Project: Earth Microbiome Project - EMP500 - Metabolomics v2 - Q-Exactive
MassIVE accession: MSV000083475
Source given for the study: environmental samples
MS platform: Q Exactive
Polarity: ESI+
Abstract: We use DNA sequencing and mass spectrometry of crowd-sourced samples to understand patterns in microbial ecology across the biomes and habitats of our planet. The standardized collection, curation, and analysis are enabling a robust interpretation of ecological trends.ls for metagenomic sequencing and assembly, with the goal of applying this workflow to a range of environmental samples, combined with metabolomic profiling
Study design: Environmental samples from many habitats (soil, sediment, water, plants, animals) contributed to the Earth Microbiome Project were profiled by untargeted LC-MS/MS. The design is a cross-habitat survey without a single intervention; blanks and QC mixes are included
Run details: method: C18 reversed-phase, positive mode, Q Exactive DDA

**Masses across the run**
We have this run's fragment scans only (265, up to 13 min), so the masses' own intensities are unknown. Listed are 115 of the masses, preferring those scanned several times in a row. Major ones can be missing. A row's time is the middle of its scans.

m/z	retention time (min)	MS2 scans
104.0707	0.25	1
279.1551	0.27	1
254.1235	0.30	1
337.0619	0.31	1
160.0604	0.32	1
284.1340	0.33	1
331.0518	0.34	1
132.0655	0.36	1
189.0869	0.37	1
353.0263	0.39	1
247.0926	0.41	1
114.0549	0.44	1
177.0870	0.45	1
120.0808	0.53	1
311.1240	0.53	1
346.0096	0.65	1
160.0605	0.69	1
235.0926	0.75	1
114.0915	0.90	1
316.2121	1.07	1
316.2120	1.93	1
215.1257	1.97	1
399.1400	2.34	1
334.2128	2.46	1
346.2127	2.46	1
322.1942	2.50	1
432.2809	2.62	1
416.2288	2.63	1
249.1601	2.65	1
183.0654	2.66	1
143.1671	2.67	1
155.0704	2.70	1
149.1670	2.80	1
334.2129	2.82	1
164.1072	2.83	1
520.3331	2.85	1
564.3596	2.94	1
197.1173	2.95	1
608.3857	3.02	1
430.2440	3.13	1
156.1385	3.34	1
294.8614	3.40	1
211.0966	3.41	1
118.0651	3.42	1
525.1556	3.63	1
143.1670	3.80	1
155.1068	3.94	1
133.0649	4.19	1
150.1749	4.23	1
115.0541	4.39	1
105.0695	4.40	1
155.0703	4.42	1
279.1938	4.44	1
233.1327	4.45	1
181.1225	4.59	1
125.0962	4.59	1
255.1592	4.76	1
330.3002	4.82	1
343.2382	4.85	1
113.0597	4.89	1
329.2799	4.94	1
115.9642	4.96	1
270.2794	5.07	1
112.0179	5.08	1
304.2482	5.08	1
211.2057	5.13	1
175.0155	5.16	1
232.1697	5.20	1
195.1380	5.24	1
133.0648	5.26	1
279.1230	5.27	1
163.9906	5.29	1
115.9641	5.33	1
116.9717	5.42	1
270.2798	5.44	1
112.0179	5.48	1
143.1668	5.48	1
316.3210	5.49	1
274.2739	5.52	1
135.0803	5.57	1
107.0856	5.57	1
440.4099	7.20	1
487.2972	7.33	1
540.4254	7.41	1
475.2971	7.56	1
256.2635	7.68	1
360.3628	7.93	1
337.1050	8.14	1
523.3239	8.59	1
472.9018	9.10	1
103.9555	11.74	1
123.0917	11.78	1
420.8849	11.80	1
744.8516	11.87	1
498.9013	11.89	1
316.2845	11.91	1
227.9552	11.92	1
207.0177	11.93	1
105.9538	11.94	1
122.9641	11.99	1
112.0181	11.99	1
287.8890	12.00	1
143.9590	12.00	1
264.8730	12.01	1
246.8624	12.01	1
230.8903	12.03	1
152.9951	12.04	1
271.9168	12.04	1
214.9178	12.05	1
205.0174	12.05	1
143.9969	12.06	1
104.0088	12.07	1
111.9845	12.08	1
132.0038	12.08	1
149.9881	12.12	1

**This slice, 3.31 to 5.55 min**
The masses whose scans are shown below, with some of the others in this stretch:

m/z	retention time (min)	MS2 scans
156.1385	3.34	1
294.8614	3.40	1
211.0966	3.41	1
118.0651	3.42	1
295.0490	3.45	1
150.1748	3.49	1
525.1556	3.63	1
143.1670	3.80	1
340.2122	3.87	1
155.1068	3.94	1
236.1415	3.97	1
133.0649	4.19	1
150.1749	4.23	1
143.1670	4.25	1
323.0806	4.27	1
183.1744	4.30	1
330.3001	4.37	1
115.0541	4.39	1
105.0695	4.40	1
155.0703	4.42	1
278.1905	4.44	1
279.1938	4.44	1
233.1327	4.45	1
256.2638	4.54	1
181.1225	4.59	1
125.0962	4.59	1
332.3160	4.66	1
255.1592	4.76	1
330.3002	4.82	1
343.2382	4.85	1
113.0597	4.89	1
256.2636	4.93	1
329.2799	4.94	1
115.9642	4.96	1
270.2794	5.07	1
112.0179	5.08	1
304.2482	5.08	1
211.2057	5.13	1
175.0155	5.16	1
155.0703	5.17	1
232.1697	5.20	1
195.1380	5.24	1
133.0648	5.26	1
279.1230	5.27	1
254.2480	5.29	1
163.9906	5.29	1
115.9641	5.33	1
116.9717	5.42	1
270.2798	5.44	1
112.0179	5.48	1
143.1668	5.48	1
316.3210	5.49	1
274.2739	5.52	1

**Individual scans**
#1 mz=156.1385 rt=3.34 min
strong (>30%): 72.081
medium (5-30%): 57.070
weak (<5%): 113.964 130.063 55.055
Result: Likely formula C9H17NO ([M+H]+, ion C9H18NO+).
Peak assignments: 57.070: C4H9+ (C5H9NO lost); 72.081: C4H10N+ (C5H8O lost)

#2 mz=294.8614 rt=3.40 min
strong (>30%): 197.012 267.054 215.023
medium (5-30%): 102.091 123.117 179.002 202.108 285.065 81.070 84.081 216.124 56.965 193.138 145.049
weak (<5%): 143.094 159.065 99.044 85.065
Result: Low-mass fragments fit 84.081 C5H10N+, 81.070 C6H9+. No formula scored well. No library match.

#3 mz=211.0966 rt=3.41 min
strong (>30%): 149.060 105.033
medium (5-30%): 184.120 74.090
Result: Tentatively 2-(2-Hydroxyethoxy)ethyl benzoate, O=C(OCCOCCO)c1ccccc1 (C11H14O4, [M+H]+). Class: Benzene and substituted derivatives.
Ranked candidates for C11H14O4 [M+H]+: 2-(2-Hydroxyethoxy)ethyl benzoate, O=C(OCCOCCO)c1ccccc1 0.61; not listed 0.39
Peak assignments: 105.033: C7H5O+; 149.060: C9H9O2+ (C2H6O2 lost)

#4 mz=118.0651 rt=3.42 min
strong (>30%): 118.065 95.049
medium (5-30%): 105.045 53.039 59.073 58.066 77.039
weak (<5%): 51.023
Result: Tentative composition C8H8N+.

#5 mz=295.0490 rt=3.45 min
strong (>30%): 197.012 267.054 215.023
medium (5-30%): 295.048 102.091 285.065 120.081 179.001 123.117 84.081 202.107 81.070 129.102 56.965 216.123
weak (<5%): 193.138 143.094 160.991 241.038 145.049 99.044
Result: Reads as metal adduct ion. This scan alone may not settle the call.

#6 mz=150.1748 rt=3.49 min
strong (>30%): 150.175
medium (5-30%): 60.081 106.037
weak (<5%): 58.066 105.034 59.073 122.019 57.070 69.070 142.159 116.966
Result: No formula scored well. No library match.

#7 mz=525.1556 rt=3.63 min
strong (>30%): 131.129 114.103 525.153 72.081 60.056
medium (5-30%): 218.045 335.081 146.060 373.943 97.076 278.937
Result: Low-mass fragments fit 146.060 C9H8NO+, 131.129 C5H15N4+, 114.103 C5H12N3+, 97.076 C5H9N2+, 72.081 C4H10N+. Formula candidates: C32H21N4O4+, score 0.12; C24H25N6O6S+, score 0.10. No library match.

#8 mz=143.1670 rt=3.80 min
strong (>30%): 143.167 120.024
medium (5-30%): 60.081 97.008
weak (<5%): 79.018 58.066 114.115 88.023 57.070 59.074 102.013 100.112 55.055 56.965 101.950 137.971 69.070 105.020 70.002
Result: Low-mass fragments fit 100.112 C6H14N+. No formula scored well. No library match.

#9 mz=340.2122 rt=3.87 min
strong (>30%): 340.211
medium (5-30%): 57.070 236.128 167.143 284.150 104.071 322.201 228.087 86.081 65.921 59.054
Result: Likely formula C18H29NO5 ([M+H]+, ion C18H30NO5+).
Peak assignments: 57.070: C4H9+; 104.071: C4H10NO2+; 167.143: C11H19O+; 228.087: C10H14NO5+; 236.128: C13H18NO3+; 284.150: C14H22NO5+ (C4H8 lost); 322.201: C18H28NO4+ (H2O lost); 340.211: C18H30NO5+ precursor

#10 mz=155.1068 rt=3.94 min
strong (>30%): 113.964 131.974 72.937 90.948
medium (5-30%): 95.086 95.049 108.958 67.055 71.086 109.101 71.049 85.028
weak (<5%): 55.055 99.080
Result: Likely formula C9H14O2 ([M+H]+, ion C9H15O2+). Some main peaks are unassigned, so the spectrum may be mixed.

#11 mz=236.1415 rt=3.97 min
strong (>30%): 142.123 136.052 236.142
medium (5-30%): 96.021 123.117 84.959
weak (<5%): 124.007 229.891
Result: Tentative composition C12H23KNO+. Another ion of the same compound would help confirm this.
Peak assignments: 96.021: C3H7KN+; 123.117: C9H15+; 136.052: C6H11KN+; 142.123: C8H16NO+ (C4H7K lost); 236.142: C12H23KNO+ precursor

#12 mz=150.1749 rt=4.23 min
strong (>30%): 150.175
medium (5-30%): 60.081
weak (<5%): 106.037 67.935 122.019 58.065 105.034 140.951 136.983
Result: No formula scored well. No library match.

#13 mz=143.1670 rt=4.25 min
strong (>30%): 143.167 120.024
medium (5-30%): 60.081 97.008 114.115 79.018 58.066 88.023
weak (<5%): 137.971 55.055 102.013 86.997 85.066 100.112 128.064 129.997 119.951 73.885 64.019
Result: Low-mass fragments fit 100.112 C6H14N+. No formula scored well. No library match.

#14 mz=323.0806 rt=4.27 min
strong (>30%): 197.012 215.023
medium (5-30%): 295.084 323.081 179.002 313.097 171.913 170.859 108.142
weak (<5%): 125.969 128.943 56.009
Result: Reads as metal adduct ion.

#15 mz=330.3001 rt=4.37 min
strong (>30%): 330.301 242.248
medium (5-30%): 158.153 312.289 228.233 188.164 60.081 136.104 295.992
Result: Ion formula C19H40NO3+; adduct and structure open.
Peak assignments: 60.081: C3H10N+; 158.153: C9H20NO+; 188.164: C10H22NO2+; 228.233: C14H30NO+; 242.248: C15H32NO+ (C4H8O2 lost); 312.289: C19H38NO2+ (H2O lost); 330.301: C19H40NO3+ precursor

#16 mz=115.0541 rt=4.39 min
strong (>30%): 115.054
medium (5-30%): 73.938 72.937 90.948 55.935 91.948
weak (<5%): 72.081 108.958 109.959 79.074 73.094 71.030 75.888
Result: Reads as inorganic or metal-containing ion. This scan alone may not settle the call.

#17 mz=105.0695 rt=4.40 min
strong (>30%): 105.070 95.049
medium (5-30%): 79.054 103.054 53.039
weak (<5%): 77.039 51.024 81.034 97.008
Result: Ion formula C8H9+; adduct and structure open.

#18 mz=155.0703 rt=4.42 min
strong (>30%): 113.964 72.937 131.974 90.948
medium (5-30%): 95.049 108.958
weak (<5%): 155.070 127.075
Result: Ion formula C8H11O3+; adduct and structure open. Some main peaks are unassigned, so the spectrum may be mixed.

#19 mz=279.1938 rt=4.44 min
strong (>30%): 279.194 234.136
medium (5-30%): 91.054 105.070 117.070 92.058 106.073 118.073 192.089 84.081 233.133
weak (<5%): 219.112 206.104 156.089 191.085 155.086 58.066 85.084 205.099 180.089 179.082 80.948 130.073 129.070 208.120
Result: Ion formula C20H24N+; adduct and structure open. The selected precursor is its M+1 isotope peak.

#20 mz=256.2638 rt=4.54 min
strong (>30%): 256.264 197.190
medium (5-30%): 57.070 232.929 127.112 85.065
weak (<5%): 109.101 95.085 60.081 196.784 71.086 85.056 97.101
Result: Likely formula C16H34NO ([M]+, ion C16H34NO+).
Ranked candidates for C16H34NO [M]+: CCCCCCCC(=O)CCCCC[N+](C)(C)C (in silico) 0.16; not listed 0.84
Peak assignments: 57.070: C4H9+; 60.081: C3H10N+; 71.086: C5H11+; 85.065: C5H9O+; 95.085: C7H11+; 97.101: C7H13+; 109.101: C8H13+; 127.112: C8H15O+; 197.190: C13H25O+ (C3H9N lost); 256.264: C16H34NO+ precursor

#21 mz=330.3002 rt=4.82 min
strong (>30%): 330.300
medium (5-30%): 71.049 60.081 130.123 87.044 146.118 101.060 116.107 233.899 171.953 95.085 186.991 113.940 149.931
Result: Ion formula C19H40NO3+; adduct and structure open.
Peak assignments: 60.081: C3H10N+; 71.049: C4H7O+; 87.044: C4H7O2+; 95.085: C7H11+; 101.060: C5H9O2+; 116.107: C6H14NO+; 130.123: C7H16NO+; 146.118: C7H16NO2+; 330.300: C19H40NO3+ precursor

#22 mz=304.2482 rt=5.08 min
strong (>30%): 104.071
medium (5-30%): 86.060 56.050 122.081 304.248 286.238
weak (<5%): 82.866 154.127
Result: Likely formula C16H33NO4 ([M+H]+, ion C16H34NO4+).
Ranked candidates for C16H33NO4 [M+H]+: [2-amino-3-hydroxy-2-(hydroxymethyl)propyl] dodecanoate, CCCCCCCCCCCC(=O)OCC(N)(CO)CO 0.08; N-[1,3-dihydroxy-2-(hydroxymethyl)propan-2-yl]dodecanamide, CCCCCCCCCCCC(=O)NC(CO)(CO)CO 0.04; not listed 0.88
Peak assignments: 56.050: C3H6N+; 86.060: C4H8NO+; 104.071: C4H10NO2+; 122.081: C4H12NO3+; 286.238: C16H32NO3+ (H2O lost); 304.248: C16H34NO4+ precursor

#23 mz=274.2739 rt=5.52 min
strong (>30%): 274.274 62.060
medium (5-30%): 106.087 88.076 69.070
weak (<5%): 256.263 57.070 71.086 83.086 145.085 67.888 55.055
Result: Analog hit: Pentadecanoyl Ethanolamide | CCCCCCCCCCCCCCC(=O)NCCO | [M+H]+ | delta -12.0000 | -C. (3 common, 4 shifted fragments) So [M+H]+ of C16H35NO2. The scaffold is a hypothesis.
Peak assignments: 55.055: C4H7+; 57.070: C4H9+; 62.060: C2H8NO+; 69.070: C5H9+; 71.086: C5H11+; 83.086: C6H11+; 256.263: C16H34NO+ (H2O lost); 274.274: C16H36NO2+ precursor

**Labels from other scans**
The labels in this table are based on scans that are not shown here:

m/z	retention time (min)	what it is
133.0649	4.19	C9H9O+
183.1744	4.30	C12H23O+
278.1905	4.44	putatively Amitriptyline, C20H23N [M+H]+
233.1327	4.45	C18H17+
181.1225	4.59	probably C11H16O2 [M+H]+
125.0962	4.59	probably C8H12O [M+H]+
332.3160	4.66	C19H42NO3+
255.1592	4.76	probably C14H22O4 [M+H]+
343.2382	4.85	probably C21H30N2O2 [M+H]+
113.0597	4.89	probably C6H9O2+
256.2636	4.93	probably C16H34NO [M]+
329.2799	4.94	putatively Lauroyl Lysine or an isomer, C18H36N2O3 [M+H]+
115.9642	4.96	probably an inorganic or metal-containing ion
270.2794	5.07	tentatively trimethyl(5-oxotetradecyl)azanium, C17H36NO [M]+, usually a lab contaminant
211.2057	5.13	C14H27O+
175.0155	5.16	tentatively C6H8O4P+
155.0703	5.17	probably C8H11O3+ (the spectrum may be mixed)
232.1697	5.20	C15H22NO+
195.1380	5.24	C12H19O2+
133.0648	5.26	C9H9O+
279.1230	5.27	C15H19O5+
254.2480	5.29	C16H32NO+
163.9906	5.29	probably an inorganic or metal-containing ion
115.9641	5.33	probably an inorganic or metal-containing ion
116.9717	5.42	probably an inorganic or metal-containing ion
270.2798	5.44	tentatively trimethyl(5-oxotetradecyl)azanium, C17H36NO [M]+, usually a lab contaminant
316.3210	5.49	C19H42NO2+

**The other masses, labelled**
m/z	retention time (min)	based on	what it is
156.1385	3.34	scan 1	probably C9H17NO [M+H]+
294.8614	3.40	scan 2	no label
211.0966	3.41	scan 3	tentatively 2-(2-Hydroxyethoxy)ethyl benzoate, C11H14O4 [M+H]+, usually a lab contaminant
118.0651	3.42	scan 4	tentatively C8H8N+
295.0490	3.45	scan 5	probably a metal adduct ion
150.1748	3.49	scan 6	no label
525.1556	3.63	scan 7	no label
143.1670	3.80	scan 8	no label
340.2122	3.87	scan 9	probably C18H29NO5 [M+H]+
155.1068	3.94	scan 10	probably C9H14O2 [M+H]+ (the spectrum may be mixed)
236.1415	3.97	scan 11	tentatively C12H23KNO+
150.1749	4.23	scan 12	no label
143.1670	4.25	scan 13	no label
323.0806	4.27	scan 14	probably a metal adduct ion
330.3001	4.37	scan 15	C19H40NO3+
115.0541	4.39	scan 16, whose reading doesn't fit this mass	no label
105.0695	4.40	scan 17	probably C8H9+
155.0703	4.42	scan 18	probably C8H11O3+ (the spectrum may be mixed)
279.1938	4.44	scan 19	perhaps an isotope peak of C20H24N+
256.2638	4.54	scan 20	probably C16H34NO [M]+
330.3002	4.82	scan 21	C19H40NO3+
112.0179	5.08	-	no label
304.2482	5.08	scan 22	probably C16H33NO4 [M+H]+
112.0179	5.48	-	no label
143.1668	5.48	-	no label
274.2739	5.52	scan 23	probably C16H35NO2 [M+H]+